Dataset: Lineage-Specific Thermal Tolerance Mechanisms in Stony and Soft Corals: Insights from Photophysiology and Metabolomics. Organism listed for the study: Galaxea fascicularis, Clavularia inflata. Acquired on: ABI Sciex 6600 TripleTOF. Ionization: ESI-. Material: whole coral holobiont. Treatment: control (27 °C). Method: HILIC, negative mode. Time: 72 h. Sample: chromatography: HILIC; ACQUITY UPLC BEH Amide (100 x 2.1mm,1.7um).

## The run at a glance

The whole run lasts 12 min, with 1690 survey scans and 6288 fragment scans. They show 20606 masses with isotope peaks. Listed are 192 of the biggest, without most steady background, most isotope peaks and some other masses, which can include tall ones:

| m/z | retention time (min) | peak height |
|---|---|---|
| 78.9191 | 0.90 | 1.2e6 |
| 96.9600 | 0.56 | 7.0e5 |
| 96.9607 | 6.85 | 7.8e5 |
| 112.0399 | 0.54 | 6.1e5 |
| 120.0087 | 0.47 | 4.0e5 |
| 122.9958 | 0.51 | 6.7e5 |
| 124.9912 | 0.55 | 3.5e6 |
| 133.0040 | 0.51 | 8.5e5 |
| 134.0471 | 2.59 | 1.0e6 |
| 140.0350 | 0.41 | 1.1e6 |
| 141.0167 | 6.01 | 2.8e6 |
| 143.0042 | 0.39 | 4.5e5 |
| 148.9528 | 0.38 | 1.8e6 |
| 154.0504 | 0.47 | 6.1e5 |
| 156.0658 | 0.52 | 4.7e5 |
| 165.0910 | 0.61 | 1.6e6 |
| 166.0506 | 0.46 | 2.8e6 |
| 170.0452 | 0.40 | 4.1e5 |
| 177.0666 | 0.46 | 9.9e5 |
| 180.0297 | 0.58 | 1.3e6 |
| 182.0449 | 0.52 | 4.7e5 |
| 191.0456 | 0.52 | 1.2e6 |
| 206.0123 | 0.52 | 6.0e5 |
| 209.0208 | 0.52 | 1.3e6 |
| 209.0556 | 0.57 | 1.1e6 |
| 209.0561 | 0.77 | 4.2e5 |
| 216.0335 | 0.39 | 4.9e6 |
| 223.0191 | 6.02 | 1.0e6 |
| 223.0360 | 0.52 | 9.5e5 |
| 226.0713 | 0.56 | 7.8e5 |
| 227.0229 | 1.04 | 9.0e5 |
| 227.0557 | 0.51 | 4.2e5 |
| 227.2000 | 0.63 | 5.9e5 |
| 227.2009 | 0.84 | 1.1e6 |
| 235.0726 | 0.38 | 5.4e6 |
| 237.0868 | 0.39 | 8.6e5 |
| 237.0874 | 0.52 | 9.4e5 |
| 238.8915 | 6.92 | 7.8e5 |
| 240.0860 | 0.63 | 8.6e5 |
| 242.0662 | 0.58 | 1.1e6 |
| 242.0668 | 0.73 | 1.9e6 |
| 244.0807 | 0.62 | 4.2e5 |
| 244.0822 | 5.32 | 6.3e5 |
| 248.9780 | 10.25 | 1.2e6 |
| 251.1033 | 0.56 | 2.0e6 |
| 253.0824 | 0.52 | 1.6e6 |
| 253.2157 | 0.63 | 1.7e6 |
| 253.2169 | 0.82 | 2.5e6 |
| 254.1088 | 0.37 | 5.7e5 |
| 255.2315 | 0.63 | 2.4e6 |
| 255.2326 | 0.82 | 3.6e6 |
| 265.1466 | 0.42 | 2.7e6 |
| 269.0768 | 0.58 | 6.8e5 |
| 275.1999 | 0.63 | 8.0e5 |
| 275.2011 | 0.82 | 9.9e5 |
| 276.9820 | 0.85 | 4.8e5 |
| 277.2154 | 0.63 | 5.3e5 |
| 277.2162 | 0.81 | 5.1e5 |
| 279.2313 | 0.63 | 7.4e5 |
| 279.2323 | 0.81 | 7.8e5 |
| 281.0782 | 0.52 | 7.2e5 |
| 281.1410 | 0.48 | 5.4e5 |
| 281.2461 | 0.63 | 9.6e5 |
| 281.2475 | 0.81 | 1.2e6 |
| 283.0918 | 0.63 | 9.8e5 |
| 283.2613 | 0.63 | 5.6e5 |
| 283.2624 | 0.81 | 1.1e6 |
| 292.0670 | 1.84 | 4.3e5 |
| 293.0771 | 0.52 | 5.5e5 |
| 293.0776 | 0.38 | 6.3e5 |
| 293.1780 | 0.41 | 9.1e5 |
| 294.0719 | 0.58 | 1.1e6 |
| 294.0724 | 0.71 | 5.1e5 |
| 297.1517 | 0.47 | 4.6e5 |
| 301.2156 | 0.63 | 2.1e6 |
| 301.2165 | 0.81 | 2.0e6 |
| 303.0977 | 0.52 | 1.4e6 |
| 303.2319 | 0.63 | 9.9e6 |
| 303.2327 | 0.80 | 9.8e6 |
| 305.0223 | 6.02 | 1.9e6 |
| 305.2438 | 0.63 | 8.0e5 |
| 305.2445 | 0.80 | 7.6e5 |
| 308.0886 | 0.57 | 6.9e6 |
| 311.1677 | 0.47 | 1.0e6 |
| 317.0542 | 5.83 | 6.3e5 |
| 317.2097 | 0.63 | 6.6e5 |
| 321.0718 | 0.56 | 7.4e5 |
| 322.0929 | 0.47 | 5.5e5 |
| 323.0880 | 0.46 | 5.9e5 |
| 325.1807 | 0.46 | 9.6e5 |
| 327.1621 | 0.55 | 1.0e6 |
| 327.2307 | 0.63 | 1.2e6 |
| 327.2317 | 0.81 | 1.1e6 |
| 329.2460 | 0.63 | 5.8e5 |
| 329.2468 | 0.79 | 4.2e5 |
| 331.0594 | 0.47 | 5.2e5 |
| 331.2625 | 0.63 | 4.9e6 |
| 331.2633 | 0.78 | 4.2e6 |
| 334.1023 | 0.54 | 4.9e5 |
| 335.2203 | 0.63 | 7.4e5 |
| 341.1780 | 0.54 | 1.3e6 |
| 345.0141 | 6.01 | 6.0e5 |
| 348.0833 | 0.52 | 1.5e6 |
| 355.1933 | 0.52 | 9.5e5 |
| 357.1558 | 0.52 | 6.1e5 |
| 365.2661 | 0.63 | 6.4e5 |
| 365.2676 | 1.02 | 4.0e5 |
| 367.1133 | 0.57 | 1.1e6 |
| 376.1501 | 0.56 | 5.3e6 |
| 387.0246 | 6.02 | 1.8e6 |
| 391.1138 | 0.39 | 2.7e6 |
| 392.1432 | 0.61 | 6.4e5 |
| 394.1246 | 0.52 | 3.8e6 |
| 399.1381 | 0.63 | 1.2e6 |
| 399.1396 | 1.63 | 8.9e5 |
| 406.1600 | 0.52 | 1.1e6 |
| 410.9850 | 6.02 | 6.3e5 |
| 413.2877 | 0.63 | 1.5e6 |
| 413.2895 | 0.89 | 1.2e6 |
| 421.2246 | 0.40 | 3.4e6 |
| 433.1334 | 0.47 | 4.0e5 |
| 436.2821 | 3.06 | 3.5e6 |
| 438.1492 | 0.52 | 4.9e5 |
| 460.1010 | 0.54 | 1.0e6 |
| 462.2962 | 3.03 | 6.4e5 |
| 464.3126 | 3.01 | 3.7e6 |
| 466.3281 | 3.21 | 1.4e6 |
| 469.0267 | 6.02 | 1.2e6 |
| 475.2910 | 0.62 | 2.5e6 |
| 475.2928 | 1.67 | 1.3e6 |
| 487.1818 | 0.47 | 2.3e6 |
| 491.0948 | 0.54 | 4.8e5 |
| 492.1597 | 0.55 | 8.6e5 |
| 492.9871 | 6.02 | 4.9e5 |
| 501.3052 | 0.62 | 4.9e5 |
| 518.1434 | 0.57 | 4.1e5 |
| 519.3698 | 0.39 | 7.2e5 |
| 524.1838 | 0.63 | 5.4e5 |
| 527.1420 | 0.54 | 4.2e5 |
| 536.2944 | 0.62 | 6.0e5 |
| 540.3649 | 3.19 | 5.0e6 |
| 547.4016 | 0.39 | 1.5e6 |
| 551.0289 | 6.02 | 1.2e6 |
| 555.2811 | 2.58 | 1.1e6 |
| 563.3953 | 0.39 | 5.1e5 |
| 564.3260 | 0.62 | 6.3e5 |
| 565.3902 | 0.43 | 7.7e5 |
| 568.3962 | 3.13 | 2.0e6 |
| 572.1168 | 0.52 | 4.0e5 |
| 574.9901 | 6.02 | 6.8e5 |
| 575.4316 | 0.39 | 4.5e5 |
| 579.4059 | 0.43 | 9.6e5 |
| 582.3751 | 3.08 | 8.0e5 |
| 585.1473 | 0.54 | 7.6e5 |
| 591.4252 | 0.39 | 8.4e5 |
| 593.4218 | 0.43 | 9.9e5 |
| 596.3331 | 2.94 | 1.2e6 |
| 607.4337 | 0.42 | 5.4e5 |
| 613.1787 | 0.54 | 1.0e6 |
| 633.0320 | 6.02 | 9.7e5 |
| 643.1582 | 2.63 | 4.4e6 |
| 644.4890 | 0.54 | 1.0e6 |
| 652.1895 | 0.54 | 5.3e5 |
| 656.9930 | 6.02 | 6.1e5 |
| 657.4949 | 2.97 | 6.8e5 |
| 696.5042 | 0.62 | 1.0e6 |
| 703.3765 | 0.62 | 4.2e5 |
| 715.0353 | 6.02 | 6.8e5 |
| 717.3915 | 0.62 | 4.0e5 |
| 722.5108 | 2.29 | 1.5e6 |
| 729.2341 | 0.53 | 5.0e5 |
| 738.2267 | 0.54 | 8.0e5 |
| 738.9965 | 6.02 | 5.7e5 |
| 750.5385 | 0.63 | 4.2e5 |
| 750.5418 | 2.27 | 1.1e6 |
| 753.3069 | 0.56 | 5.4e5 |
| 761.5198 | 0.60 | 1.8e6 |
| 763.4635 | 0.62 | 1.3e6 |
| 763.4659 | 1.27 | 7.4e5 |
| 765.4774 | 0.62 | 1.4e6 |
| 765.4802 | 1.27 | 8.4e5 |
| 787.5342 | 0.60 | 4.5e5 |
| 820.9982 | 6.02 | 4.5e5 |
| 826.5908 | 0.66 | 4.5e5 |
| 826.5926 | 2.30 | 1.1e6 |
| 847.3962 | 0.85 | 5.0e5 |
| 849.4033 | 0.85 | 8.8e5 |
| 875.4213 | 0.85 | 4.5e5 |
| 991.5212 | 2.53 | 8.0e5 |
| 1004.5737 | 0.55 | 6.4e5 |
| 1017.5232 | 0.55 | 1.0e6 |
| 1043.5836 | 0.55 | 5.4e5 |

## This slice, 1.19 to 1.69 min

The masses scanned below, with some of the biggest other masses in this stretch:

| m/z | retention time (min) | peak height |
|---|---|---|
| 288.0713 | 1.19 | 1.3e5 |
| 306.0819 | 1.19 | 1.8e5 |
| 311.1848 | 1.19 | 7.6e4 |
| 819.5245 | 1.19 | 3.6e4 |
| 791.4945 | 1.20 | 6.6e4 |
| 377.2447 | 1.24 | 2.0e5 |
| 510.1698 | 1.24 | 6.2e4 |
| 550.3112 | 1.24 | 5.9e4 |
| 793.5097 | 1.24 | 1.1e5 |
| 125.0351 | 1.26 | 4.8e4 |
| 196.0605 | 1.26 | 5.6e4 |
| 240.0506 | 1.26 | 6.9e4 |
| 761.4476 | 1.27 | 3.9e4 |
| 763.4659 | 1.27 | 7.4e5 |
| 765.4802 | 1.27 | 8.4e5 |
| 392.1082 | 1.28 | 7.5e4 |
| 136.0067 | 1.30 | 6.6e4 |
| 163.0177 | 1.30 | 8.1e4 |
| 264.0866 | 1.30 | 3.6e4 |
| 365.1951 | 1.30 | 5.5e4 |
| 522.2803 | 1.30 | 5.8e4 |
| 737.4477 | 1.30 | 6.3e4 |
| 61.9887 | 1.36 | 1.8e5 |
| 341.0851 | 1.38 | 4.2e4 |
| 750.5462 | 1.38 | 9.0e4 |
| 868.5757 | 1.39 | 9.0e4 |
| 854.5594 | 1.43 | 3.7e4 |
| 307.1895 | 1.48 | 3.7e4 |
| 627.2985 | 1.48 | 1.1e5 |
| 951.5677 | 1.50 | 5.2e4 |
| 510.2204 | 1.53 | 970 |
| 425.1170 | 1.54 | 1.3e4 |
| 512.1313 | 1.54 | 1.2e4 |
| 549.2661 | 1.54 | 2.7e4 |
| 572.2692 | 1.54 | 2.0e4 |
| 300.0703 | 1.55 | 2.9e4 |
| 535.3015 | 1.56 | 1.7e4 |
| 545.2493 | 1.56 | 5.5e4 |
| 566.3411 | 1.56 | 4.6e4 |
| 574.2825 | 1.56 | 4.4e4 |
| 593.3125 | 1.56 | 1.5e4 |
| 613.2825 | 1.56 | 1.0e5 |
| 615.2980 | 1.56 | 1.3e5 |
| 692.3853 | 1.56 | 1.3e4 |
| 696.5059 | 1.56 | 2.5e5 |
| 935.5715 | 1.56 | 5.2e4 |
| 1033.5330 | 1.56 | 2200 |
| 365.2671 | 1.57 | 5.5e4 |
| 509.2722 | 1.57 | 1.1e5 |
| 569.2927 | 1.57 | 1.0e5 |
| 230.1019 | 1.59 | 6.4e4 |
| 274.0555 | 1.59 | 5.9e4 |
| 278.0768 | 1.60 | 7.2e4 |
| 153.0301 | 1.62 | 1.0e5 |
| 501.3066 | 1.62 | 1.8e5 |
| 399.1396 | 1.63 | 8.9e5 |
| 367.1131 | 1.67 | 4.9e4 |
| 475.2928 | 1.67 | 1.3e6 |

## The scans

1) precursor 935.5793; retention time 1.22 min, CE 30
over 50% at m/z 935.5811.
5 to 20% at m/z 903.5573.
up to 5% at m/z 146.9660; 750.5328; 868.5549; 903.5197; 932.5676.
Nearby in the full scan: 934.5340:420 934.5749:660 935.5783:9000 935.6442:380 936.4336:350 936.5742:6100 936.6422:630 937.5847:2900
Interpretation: Composition C48H89O13P2-; not identified further. A better scan would help confirm this.
Ranked candidates for C48H90O13P2 [M-H]-: 0.18 CCCCCC=CCC=CCC=CCCCCC(=O)OCC(COP(=O)(O)OCC(O)COP(=O)(O)O)OC(=O)CCCCCCCCCCCCCCCCCCCCCCC | 0.05 CCCCCC=CCC=CCC=CCCCCC(=O)OC(COC(=O)CCCCCCCCCCCCCCCCCCCCCCC)COP(=O)(O)OCC(O)COP(=O)(O)O | 0.03 CCCCCC=CCC=CCC=CCCCCCCCCC(=O)OCC(COP(=O)(O)OCC(O)COP(=O)(O)O)OC(=O)CCCCCCCCCCCCCCCCCCC | 0.74 not listed
Peak assignments: 903.5573 C47H85O12P2- (loss of CH4O) | 935.5811 C48H89O13P2- precursor

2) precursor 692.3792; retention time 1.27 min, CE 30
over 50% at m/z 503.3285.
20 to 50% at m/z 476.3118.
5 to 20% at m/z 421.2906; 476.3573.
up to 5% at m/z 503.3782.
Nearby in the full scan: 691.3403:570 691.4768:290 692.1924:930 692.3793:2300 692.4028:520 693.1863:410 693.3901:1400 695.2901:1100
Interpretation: Tentative formulas, best first: C40H54NO9- 0.19. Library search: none.

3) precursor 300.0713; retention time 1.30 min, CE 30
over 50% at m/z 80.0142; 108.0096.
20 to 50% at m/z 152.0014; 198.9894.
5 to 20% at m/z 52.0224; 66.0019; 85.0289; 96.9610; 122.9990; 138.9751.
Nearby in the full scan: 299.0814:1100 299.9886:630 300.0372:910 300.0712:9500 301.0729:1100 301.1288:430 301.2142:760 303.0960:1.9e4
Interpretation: Ion formula probably C12H14NO8-. Another ion of the same compound would help confirm this.
Peak assignments: 80.0142 C4H2NO- | 85.0289 C4H5O2-

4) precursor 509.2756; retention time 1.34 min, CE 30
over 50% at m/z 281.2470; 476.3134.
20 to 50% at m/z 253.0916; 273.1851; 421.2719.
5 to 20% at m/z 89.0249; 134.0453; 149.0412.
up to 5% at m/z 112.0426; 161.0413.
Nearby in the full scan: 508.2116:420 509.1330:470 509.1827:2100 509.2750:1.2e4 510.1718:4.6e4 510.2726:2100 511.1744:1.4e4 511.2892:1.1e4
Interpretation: Ion formula probably C27H41O9-. A better scan would help confirm this. Some main peaks are unassigned, so the spectrum may be mixed.

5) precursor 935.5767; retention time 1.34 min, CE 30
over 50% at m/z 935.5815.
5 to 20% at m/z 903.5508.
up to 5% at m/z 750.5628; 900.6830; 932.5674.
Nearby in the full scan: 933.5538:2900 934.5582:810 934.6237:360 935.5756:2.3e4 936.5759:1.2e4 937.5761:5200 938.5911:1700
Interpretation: Composition C48H89O13P2-; not identified further. A better scan would help confirm this.
Ranked candidates for C48H90O13P2 [M-H]-: 0.18 CCCCCC=CCC=CCC=CCCCCC(=O)OCC(COP(=O)(O)OCC(O)COP(=O)(O)O)OC(=O)CCCCCCCCCCCCCCCCCCCCCCC | 0.05 CCCCCC=CCC=CCC=CCCCCC(=O)OC(COC(=O)CCCCCCCCCCCCCCCCCCCCCCC)COP(=O)(O)OCC(O)COP(=O)(O)O | 0.03 CCCCCC=CCC=CCC=CCCCCCCCCC(=O)OCC(COP(=O)(O)OCC(O)COP(=O)(O)O)OC(=O)CCCCCCCCCCCCCCCCCCC | 0.74 not listed
Peak assignments: 903.5508 C47H85O12P2- (loss of CH4O) | 935.5815 C48H89O13P2- precursor

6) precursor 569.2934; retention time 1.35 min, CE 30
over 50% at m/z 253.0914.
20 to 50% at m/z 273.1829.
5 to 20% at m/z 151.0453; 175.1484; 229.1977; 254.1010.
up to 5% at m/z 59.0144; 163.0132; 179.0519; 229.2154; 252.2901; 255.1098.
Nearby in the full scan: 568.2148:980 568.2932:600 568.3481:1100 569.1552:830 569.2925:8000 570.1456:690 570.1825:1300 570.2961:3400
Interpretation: Elutes with scan 4, and the two masses fit one molecule, C27H42O9, as [M-H]- there and [M+CH3COO]- here. That would make the ion C29H45O11-.
Peak assignments: 175.1484 C13H19- | 229.1977 C17H25- | 253.0914 C9H17O8- | 273.1829 C18H25O2-

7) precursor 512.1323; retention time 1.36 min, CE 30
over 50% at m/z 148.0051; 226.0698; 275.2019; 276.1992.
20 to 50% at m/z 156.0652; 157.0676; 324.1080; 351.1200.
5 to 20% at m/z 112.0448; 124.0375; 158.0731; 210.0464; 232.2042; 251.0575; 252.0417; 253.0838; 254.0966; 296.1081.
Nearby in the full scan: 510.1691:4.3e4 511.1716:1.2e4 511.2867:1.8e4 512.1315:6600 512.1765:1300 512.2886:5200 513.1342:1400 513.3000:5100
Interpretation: Tentative formulas, best first: C22H27NO11P- 0.40. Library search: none. The spectrum may be mixed.

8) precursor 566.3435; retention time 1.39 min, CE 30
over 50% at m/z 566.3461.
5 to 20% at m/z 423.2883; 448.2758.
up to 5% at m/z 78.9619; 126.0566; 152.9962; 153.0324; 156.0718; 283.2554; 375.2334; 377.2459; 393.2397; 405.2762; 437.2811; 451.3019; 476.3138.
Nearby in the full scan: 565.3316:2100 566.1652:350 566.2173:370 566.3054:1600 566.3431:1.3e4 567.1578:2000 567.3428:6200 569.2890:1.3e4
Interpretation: Tentative formulas, best first: C27H53NO9P- 0.61. Under C27H53NO9P-: assigned product ions: 476.3138 C24H47NO6P-, 437.2811 C25H42O4P-, 423.2883 C21H44O6P-, 405.2762 C21H42O5P-, 393.2397 C19H38O6P-, 377.2459 C19H38O5P-, 375.2334 C19H36O5P-, 153.0324 C4H10O4P-, 152.9962 C3H6O5P-, 126.0566 C6H8NO2-. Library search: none.

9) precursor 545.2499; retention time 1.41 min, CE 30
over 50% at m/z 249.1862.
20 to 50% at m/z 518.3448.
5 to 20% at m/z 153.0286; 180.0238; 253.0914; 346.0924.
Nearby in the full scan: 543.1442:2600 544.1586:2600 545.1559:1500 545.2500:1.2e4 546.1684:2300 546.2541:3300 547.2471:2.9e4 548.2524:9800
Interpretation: Appears at about the same time as scan 4, and together they fit one molecule, C27H42O9, as [M-H]- there and [M+Cl]- here. Likely the lipid MGMG 18:5 (C27H42O9, [M+Cl]-). Another ion of the same compound would help confirm this.
Peak assignments: 249.1862 C16H25O2- | 253.0914 C9H17O8-

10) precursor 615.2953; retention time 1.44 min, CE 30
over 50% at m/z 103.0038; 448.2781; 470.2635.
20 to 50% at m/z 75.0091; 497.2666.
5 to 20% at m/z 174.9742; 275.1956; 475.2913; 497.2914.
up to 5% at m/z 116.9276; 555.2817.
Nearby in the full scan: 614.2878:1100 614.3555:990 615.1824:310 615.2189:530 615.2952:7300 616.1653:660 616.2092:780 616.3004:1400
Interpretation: By mass alone: 103.0038 C3H3O4-, 75.0091 C2H3O3-. Tentative formulas, best first: C25H47N2O15- 0.11. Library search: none.

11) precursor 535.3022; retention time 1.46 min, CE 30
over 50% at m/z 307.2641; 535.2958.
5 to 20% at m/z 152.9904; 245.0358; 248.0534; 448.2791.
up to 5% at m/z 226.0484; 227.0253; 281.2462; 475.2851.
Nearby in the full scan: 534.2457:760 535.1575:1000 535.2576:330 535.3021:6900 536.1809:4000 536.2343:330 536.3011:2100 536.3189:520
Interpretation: Tentative formulas, best first: C26H48O9P- 0.41. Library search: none.

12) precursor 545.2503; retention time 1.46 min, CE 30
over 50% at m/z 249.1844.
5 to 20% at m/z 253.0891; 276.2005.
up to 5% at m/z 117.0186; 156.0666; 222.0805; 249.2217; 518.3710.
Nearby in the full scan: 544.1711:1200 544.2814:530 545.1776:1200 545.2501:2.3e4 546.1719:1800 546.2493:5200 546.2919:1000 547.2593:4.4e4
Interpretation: Elutes with scan 4, and the two masses fit one molecule, C27H42O9, as [M-H]- there and [M+Cl]- here. Likely the lipid MGMG 18:5 (C27H42O9, [M+Cl]-). Another ion of the same compound would help confirm this.
Peak assignments: 249.1844 C16H25O2- | 253.0891 C16H13O3-

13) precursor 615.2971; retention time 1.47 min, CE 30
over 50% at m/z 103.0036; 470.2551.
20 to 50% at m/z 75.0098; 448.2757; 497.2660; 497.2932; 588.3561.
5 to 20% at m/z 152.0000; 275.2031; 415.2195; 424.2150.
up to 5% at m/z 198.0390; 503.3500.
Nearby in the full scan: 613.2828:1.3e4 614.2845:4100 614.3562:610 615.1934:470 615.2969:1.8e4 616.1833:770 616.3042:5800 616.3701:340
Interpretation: By mass alone: 103.0036 C3H3O4-, 75.0098 C2H3O3-. Tentative formulas, best first: C25H47N2O15- 0.10. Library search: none.

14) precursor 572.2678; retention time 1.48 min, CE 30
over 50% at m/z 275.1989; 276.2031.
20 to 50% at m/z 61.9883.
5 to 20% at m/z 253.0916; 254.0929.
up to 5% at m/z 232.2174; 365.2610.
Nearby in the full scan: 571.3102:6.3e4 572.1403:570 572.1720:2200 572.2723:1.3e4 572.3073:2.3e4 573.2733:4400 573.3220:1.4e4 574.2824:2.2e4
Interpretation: Comes out with scan 9, and together they fit one molecule, C27H42O9, as [M+Cl]- there and [M+NO3]- here. Going by this scan only: Tentative formulas, best first: C27H43NO10P- 0.09. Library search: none. The spectrum may be mixed.

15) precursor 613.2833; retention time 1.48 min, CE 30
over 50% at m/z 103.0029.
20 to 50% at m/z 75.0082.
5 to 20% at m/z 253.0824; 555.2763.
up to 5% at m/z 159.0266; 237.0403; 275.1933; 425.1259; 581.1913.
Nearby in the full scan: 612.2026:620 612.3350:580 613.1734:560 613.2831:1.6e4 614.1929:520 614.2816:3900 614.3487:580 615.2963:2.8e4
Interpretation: By mass alone: 103.0029 C3H3O4-, 75.0082 C2H3O3-. No formula scored well. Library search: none.

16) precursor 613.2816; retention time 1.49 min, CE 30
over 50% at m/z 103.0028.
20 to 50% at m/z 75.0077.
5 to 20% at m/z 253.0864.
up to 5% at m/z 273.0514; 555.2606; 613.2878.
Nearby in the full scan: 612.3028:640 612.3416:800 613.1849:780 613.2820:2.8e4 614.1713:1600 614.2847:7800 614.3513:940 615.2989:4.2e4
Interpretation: By mass alone: 103.0028 C3H3O4-, 75.0077 C2H3O3-. Tentative formulas, best first: C25H45N2O15- 0.20. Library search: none.

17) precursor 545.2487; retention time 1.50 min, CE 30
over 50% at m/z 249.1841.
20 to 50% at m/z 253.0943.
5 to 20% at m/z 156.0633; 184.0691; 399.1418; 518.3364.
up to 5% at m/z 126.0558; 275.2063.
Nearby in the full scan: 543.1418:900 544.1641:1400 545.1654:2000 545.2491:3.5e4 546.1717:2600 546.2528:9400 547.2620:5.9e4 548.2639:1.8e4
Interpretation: Appears at about the same time as scan 4, and together they fit one molecule, C27H42O9, as [M-H]- there and [M+Cl]- here. Likely the lipid MGMG 18:5 (C27H42O9, [M+Cl]-). Another ion of the same compound would help confirm this.
Peak assignments: 249.1841 C16H25O2- | 253.0943 C9H17O8- | 399.1418 C16H28ClO9- (loss of C11H14)

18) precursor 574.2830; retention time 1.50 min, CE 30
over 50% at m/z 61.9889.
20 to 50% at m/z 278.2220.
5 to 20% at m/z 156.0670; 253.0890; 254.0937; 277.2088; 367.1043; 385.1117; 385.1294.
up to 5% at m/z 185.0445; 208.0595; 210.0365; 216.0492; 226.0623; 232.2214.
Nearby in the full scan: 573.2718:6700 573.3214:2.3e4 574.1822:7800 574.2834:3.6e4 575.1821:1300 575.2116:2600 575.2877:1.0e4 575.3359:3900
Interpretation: Tentative formulas, best first: C27H45NO10P- 0.19. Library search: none.

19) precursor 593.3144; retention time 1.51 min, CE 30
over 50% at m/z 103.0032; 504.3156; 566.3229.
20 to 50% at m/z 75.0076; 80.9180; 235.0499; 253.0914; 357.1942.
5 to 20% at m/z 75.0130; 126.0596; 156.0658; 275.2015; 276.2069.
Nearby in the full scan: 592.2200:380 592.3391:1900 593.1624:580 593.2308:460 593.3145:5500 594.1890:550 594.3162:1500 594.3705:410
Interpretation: By mass alone: 103.0032 C3H3O4-, 75.0076 C2H3O3-. No formula scored well. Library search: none.

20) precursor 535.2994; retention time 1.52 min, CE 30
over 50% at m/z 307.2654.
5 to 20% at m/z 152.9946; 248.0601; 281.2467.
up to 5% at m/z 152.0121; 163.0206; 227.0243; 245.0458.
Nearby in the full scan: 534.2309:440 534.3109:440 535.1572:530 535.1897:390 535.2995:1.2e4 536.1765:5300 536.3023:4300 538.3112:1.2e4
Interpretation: [M-H]- of LPG 20:2, C26H49O9P (rule-based lipid annotation).
Peak assignments: 152.9946 C3H6O5P- | 245.0458 C13H9O5- | 281.2467 C18H33O2- | 307.2654 C20H35O2-

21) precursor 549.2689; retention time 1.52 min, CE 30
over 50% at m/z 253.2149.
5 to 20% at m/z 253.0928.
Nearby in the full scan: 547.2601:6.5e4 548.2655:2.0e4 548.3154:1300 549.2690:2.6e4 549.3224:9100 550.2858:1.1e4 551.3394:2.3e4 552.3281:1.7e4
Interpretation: Tentative formulas, best first: C29H41O10- 0.46. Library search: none.

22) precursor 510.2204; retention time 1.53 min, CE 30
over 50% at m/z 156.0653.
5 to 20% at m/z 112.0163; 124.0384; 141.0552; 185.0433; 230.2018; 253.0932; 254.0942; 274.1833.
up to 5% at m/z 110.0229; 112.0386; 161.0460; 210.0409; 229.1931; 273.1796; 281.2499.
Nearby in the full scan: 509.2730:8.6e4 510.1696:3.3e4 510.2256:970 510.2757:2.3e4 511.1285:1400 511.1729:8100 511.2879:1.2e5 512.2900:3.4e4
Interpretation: Tentative formulas, best first: C21H36NO13- 0.47. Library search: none.

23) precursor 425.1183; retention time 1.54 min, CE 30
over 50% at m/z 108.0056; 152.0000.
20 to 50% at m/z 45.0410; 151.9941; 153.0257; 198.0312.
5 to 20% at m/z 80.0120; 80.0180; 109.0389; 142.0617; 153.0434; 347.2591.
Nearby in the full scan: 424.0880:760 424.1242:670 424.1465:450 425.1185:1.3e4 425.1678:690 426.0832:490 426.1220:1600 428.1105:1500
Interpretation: Tentative formulas, best first: C18H21N2O10- 0.29. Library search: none.

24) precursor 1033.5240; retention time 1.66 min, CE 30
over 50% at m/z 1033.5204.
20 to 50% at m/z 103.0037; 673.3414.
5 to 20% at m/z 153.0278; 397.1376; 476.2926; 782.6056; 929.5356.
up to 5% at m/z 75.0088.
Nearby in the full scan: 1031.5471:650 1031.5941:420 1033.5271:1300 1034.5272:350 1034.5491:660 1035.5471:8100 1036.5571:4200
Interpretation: By mass alone: 103.0037 C3H3O4-, 75.0088 C2H3O3-. No formula scored well. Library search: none.

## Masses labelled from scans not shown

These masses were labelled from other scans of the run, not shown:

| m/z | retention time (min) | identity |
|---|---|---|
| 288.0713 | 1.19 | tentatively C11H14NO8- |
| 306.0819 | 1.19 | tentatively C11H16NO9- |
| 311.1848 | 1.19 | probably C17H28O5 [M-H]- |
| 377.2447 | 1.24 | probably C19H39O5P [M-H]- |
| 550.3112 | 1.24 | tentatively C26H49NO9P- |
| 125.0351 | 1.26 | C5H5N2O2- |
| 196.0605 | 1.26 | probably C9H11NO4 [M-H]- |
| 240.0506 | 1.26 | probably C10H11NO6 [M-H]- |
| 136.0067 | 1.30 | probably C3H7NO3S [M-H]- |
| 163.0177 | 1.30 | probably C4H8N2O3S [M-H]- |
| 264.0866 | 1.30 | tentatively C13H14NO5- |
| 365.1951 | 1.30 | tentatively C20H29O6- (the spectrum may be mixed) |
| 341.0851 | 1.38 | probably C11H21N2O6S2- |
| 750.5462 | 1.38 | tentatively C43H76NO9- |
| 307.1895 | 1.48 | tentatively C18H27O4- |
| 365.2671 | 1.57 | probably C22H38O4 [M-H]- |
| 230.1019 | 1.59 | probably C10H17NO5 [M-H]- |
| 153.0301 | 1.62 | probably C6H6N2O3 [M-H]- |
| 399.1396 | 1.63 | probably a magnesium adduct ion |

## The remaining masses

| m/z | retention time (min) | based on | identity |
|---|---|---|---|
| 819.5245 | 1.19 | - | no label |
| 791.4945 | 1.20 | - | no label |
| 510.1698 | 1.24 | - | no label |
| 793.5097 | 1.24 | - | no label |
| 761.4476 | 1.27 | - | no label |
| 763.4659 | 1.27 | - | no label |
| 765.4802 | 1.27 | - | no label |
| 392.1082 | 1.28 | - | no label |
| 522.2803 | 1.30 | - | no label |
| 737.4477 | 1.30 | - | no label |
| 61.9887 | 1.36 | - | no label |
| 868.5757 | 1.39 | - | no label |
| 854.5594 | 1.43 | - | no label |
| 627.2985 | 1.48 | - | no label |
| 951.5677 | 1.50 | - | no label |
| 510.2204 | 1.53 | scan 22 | no label |
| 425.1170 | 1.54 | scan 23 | no label |
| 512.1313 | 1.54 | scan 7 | no label |
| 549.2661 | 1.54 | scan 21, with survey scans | probably an isotope peak of 547.2600 |
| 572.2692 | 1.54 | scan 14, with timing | probably [M+NO3]- of the molecule that gives 545.2493 (likely MGMG 18:5) |
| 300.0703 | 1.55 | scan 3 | tentatively C12H14NO8- |
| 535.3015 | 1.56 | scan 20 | LPG 20:2, C26H49O9P [M-H]- |
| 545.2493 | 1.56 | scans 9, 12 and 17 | likely MGMG 18:5, C27H42O9 [M+Cl]- |
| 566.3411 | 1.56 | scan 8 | no label |
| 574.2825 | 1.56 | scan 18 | no label |
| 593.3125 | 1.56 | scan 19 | no label |
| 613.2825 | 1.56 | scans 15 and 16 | no label |
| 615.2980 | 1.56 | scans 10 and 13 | no label |
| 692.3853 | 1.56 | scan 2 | no label |
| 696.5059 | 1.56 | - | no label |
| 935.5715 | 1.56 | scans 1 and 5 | probably C48H89O13P2- |
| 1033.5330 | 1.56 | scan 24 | no label |
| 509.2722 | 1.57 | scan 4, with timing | probably [M-H]- of the molecule that gives 545.2493 (likely MGMG 18:5) |
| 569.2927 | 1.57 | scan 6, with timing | probably [M+CH3COO]- of the molecule that gives 545.2493 (likely MGMG 18:5) |
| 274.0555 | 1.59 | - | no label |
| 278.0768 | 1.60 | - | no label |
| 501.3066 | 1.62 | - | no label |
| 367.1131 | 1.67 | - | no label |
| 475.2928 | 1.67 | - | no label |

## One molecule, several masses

- At 1.56 min, 4 masses probably come from one molecule, likely MGMG 18:5 (C27H42O9): 545.2493 [M+Cl]-, 509.2722 [M-H]-, 569.2927 [M+CH3COO]- and 572.2692 [M+NO3]-.